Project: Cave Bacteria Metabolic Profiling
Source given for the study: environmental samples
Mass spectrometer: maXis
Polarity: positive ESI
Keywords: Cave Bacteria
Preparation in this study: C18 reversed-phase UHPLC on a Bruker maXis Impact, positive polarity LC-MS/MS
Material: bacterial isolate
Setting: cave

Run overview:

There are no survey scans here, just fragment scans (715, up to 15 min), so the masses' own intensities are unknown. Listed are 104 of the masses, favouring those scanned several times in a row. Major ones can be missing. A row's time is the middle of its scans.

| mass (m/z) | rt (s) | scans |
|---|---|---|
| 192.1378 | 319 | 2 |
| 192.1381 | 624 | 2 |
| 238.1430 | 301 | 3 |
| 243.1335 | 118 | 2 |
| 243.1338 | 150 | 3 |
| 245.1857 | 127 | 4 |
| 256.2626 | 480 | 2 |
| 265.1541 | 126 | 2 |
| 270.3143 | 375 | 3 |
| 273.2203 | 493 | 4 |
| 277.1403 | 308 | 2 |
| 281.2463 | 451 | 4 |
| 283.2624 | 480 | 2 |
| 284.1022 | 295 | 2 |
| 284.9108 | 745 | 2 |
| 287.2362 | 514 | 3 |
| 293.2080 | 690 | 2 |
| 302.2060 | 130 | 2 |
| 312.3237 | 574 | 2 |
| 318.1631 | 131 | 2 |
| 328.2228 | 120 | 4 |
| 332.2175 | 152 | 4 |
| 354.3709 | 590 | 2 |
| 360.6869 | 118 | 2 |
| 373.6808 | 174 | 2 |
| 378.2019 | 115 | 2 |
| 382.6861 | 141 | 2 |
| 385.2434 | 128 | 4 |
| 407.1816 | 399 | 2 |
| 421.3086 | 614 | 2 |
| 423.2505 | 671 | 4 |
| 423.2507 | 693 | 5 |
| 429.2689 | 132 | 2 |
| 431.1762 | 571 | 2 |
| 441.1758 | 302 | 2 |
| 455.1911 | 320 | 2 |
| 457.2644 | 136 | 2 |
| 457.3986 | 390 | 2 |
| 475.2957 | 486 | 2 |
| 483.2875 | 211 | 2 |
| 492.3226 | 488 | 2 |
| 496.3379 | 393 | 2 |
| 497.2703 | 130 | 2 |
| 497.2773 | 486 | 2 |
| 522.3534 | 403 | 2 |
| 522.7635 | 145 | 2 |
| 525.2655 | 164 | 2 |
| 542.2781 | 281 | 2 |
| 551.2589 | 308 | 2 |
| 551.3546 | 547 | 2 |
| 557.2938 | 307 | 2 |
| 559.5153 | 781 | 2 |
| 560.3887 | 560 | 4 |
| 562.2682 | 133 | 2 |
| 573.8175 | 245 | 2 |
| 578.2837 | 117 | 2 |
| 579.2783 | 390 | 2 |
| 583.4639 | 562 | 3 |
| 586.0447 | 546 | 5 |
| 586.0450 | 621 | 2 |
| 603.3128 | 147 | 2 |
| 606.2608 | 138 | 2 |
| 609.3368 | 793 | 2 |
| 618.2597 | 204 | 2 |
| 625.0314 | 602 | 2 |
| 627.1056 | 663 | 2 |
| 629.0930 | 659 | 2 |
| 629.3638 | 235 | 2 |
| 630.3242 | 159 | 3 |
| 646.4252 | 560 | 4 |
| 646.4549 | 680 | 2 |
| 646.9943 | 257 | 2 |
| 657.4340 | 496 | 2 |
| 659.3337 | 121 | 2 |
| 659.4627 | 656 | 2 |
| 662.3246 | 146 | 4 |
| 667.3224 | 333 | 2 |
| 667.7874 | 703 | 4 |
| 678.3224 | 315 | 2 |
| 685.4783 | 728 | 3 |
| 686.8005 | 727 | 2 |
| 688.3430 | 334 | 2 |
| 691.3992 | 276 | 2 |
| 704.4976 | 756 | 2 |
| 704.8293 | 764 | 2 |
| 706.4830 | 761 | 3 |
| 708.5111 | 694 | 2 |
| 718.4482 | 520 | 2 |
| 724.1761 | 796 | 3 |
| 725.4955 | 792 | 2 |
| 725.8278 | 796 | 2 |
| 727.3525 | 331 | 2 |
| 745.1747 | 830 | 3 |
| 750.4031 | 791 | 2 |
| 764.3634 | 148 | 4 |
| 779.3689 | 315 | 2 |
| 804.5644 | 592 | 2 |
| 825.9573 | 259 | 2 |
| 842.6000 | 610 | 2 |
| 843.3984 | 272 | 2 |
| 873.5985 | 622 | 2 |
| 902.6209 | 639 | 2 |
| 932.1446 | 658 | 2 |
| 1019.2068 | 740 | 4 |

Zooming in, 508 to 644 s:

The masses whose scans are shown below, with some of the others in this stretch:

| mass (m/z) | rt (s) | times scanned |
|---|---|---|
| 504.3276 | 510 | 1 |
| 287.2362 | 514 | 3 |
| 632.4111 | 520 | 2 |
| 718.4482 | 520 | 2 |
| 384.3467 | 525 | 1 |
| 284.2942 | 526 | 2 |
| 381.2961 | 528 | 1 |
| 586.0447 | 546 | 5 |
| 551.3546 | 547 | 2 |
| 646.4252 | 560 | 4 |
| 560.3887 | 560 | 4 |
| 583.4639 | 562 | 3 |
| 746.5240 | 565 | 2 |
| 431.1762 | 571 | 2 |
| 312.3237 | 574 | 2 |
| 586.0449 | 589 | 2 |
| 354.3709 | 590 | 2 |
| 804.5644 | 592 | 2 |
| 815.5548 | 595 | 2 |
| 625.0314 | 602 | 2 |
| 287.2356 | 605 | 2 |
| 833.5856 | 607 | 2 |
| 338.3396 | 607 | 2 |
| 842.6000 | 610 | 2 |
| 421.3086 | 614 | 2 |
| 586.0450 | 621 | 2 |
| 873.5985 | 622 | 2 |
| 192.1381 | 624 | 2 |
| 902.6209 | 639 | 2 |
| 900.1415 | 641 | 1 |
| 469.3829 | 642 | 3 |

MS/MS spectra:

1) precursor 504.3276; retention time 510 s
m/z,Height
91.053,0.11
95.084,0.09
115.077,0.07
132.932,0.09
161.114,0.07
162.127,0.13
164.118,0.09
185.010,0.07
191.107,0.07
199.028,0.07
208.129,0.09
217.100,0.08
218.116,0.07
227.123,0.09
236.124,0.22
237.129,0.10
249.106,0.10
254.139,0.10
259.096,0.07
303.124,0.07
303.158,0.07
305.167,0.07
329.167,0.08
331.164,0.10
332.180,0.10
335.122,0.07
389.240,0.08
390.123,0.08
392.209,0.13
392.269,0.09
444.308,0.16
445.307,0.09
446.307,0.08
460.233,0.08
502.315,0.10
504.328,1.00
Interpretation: Ion C27H47NNaO6+, likely [M+Na]+ of C27H47NO6; structure open. This scan alone may not settle the call. Confidence 0.85.
Peak assignments: 504.328 = precursor; 444.308 = C25H43NNaO4+ (C2H4O2 lost); 392.209 = C19H31NNaO6+ (C8H16 lost); 332.180 = C17H27NNaO4+ (C10H20O2 lost); 303.158 = C16H24NaO4+; 236.124 = C11H19NNaO3+; 227.123 = C10H20NaO4+; 208.129 = C10H19NNaO2+; 115.077 = C6H11O2+

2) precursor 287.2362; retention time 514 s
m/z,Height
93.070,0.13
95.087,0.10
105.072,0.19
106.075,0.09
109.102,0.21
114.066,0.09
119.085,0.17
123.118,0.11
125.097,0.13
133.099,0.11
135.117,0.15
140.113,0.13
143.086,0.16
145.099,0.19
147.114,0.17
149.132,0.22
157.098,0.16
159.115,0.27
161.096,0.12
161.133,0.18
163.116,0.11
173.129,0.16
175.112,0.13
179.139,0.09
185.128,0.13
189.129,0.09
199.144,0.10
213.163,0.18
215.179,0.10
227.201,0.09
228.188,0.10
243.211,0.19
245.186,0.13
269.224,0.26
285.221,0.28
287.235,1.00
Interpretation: The ion is C20H31O+. Confidence 0.99. Likely class: Prenol lipids.
Peak assignments: 287.235 = precursor; 269.224 = C20H29+ (H2O lost); 243.211 = C18H27+ (C2H4O lost); 215.179 = C16H23+ (C4H8O lost); 213.163 = C16H21+ (C4H10O lost); 189.129 = C13H17O+ (C7H14 lost); 175.112 = C12H15O+ (C8H16 lost); 161.133 = C12H17+ (C8H14O lost); 161.096 = C11H13O+ (C9H18 lost); 149.132 = C11H17+ (C9H14O lost); 143.086 = C11H11+ (C9H20O lost); 135.117 = C10H15+ (C10H16O lost); 125.097 = C8H13O+ (C12H18 lost); 123.118 = C9H15+ (C11H16O lost); 119.085 = C9H11+ (C11H20O lost); 109.102 = C8H13+ (C12H18O lost); 105.072 = C8H9+ (C12H22O lost); 95.087 = C7H11+ (C13H20O lost); 93.070 = C7H9+ (C13H22O lost)

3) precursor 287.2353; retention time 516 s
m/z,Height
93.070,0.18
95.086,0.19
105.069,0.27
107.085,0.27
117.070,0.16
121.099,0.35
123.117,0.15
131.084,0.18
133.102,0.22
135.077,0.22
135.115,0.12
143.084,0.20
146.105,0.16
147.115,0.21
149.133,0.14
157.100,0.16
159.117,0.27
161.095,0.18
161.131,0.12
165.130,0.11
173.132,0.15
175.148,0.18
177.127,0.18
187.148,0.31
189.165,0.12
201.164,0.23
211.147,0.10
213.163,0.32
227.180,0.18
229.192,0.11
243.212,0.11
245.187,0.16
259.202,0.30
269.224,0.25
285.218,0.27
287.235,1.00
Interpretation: The ion is C20H31O+. Confidence 0.96.
Ranked candidates for C20H30O [M+H]+: olibanumol D, C=C1CCC2C(C3C1CCC3(C)O)C2(C)C=CC=C(C)C (0.04); C=C(C)C=CC=C(C)C1CCC2(C)CC(=O)C(C)CCC12 (0.04); levopimaradienal, CC(C)C1=CCC2C(=C1)CCC1C(C)(C=O)CCCC21C (0.04); C=CC1(C)CC=C2C(CCC3C(C)(C=O)CCCC23C)C1 (0.04); something else (0.84)
Peak assignments: 287.235 = precursor; 269.224 = C20H29+ (H2O lost); 243.212 = C18H27+ (C2H4O lost); 227.180 = C17H23+ (C3H8O lost); 213.163 = C16H21+ (C4H10O lost); 201.164 = C15H21+ (C5H10O lost); 189.165 = C14H21+ (C6H10O lost); 187.148 = C14H19+ (C6H12O lost); 177.127 = C12H17O+ (C8H14 lost); 175.148 = C13H19+ (C7H12O lost); 173.132 = C13H17+ (C7H14O lost); 161.131 = C12H17+ (C8H14O lost); 161.095 = C11H13O+ (C9H18 lost); 159.117 = C12H15+ (C8H16O lost); 157.100 = C12H13+ (C8H18O lost); 149.133 = C11H17+ (C9H14O lost); 143.084 = C11H11+ (C9H20O lost); 135.115 = C10H15+ (C10H16O lost); 133.102 = C10H13+ (C10H18O lost); 131.084 = C10H11+ (C10H20O lost); 123.117 = C9H15+ (C11H16O lost); 117.070 = C9H9+ (C11H22O lost); 107.085 = C8H11+ (C12H20O lost); 105.069 = C8H9+ (C12H22O lost); 95.086 = C7H11+ (C13H20O lost); 93.070 = C7H9+ (C13H22O lost)

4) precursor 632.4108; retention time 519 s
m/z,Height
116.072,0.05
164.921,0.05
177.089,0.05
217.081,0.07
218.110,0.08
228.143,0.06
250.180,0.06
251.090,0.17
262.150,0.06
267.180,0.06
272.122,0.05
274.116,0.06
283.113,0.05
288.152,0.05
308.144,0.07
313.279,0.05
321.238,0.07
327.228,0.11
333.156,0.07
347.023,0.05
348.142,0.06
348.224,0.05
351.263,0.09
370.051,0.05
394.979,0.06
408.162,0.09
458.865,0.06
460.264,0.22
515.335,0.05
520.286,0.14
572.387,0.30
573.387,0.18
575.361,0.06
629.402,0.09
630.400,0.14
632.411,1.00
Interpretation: Best ion formula, uncertain: C34H59NNaO8+. This scan alone may not settle the call. Confidence 0.73.
Peak assignments: 632.411 = precursor; 575.361 = C31H52NaO8+ (C3H7N lost); 572.387 = C32H55NNaO6+ (C2H4O2 lost); 520.286 = C26H43NNaO8+ (C8H16 lost); 460.264 = C24H39NNaO6+ (C10H20O2 lost); 408.162 = C18H27NNaO8+; 351.263 = C23H36NaO+; 348.142 = C16H23NNaO6+; 333.156 = C15H25O8+; 321.238 = C18H34NaO3+; 267.180 = C12H27O6+; 217.081 = C11H14NaO3+; 177.089 = C9H14NaO2+; 116.072 = C5H10NO2+

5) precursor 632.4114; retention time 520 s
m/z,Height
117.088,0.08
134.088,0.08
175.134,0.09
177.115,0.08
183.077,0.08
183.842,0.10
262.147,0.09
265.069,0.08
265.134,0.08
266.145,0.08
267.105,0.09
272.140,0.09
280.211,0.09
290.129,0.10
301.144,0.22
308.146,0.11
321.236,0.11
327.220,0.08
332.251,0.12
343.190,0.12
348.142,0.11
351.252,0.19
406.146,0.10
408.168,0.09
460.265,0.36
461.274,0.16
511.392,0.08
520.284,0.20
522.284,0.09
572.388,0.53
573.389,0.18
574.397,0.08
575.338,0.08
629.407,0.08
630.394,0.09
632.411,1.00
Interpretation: Best ion formula, uncertain: C34H59NNaO8+. This scan alone may not settle the call. Confidence 0.73.
Peak assignments: 632.411 = precursor; 572.388 = C32H55NNaO6+ (C2H4O2 lost); 520.284 = C26H43NNaO8+ (C8H16 lost); 511.392 = C28H56NaO6+ (C6H3NO2 lost); 460.265 = C24H39NNaO6+ (C10H20O2 lost); 406.146 = C18H25NNaO8+; 348.142 = C16H23NNaO6+; 280.211 = C13H30NO5+; 267.105 = C10H19O8+; 262.147 = C15H20NO3+; 183.077 = C11H12NaO+; 175.134 = C9H19O3+

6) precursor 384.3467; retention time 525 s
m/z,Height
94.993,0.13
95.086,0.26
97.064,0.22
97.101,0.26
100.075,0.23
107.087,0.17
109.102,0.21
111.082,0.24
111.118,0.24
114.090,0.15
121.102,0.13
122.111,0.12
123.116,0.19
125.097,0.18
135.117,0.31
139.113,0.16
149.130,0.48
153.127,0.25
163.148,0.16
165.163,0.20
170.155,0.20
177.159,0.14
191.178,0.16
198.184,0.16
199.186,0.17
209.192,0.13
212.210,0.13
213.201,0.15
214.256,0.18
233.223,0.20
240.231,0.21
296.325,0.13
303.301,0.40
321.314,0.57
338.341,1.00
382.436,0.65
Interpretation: Best ion formula, uncertain: C23H46NO3+. Confidence 0.60.
Peak assignments: 338.341 = C22H44NO+ (CH2O2 lost); 321.314 = C22H41O+ (CH5NO2 lost); 303.301 = C22H39+; 240.231 = C15H30NO+ (C8H16O2 lost); 214.256 = C14H32N+ (C9H14O3 lost); 209.192 = C14H25O+ (C9H21NO2 lost); 198.184 = C12H24NO+ (C11H22O2 lost); 191.178 = C14H23+; 170.155 = C10H20NO+; 165.163 = C12H21+; 163.148 = C12H19+; 153.127 = C10H17O+; 139.113 = C9H15O+; 135.117 = C10H15+; 125.097 = C8H13O+; 123.116 = C9H15+; 121.102 = C9H13+; 114.090 = C6H12NO+; 111.118 = C8H15+; 111.082 = C7H11O+; 109.102 = C8H13+; 107.087 = C8H11+; 100.075 = C5H10NO+; 97.101 = C7H13+; 97.064 = C6H9O+; 95.086 = C7H11+

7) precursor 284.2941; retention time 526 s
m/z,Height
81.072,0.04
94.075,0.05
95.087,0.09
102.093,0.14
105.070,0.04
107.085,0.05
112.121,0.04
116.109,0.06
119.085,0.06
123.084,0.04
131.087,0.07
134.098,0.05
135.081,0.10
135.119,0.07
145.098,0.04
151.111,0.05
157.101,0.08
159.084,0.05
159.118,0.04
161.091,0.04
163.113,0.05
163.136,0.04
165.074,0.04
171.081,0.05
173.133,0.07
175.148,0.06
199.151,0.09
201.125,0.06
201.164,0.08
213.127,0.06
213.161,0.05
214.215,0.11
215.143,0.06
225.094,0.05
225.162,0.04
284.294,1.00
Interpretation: Best ion formula, uncertain: C18H38NO+.

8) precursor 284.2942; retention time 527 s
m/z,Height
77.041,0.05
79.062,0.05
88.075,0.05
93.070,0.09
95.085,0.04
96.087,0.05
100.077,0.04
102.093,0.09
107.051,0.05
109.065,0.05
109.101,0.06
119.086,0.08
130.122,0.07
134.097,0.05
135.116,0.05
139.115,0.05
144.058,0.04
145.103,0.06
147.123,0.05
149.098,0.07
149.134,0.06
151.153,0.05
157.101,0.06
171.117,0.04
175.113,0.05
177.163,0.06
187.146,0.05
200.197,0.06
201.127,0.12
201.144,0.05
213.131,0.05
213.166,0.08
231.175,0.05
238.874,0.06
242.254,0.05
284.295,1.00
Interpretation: Best ion formula, uncertain: C18H38NO+. This scan alone may not settle the call.

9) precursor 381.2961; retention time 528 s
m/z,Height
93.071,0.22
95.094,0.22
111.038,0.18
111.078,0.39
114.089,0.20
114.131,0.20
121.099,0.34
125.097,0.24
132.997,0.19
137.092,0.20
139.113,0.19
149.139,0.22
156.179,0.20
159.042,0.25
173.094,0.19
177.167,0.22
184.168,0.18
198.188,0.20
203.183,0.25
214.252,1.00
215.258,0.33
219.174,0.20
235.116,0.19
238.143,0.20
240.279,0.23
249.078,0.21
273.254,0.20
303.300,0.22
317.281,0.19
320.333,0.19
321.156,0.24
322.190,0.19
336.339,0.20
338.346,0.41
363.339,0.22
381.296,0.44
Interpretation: Neutral losses: CH2O2 + H2O to 317.281, C2H8NO4P to 240.279. By mass alone: 149.139 C5H17N4O+, 93.071 C7H9+. Formula: undetermined. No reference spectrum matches.

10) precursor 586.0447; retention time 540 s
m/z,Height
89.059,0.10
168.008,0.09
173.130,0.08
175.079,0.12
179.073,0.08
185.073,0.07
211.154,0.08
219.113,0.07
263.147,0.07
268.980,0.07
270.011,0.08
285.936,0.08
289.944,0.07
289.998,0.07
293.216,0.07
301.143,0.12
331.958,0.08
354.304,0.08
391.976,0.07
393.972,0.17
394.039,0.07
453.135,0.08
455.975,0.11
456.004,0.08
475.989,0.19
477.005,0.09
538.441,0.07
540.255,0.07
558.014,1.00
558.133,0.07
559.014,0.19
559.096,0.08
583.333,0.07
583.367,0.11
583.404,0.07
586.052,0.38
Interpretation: Neutral losses: C2H4 to 558.014. By mass alone: 89.059 C4H9O2+. Formula: undetermined. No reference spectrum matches.

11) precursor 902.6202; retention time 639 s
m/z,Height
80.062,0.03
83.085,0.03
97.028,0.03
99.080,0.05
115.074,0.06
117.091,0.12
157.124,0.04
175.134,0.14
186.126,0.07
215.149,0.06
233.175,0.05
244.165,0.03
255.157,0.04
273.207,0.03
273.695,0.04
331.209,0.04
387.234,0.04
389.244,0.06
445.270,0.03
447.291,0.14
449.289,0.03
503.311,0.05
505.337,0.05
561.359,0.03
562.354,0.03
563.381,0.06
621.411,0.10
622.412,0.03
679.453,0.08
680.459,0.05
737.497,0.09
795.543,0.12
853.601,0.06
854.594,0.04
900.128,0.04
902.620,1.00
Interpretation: By mass alone: 157.124 C9H17O2+, 83.085 C6H11+. Formula: undetermined. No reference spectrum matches.

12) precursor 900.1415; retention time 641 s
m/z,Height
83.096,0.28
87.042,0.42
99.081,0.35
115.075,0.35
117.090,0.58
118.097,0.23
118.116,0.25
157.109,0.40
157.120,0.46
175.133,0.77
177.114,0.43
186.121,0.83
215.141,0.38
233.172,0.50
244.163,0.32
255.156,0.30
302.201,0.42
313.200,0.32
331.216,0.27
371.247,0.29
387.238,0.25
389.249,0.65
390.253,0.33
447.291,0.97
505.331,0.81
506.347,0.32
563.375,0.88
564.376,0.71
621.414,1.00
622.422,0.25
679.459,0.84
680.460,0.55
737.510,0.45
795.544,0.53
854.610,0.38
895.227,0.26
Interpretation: By mass alone: 118.097 C4H12N3O+, 87.042 C4H7O2+. Formula: undetermined. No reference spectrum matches.

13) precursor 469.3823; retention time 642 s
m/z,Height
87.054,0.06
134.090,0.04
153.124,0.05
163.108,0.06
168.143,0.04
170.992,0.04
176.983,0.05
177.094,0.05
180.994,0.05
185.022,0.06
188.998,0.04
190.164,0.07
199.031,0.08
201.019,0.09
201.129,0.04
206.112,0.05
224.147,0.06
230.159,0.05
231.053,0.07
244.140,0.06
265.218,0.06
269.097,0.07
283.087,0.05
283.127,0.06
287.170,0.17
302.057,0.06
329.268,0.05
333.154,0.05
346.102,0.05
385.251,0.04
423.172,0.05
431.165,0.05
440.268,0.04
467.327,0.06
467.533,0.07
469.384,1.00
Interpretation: By mass alone: 87.054 C3H7N2O+. Formula: undetermined. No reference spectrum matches.

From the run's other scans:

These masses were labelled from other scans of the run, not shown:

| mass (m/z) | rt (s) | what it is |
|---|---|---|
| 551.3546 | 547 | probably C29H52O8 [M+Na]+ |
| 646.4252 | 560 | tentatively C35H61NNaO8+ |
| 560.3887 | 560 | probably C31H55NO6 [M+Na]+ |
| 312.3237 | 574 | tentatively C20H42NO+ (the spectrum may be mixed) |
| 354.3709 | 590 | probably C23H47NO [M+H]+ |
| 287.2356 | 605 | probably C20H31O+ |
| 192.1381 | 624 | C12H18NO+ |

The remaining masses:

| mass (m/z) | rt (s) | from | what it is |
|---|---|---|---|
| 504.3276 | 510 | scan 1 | probably C27H47NO6 [M+Na]+ |
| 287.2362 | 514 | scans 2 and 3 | C20H31O+ |
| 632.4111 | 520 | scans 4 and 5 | tentatively C34H59NNaO8+ |
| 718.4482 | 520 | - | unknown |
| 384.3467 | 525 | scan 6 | tentatively C23H46NO3+ |
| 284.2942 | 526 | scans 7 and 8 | tentatively C18H38NO+ |
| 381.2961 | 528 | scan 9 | unknown |
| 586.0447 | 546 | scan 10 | unknown |
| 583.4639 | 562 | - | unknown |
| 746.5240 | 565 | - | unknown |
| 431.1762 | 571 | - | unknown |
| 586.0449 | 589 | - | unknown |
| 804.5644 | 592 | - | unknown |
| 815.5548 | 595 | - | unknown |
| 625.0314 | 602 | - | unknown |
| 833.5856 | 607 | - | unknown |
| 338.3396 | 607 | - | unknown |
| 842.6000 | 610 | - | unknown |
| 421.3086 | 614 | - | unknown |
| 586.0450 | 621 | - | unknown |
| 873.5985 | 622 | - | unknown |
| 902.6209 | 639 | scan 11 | unknown |
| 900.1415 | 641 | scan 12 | unknown |
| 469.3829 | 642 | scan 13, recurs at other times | unknown (perhaps background, or a peak's tail) |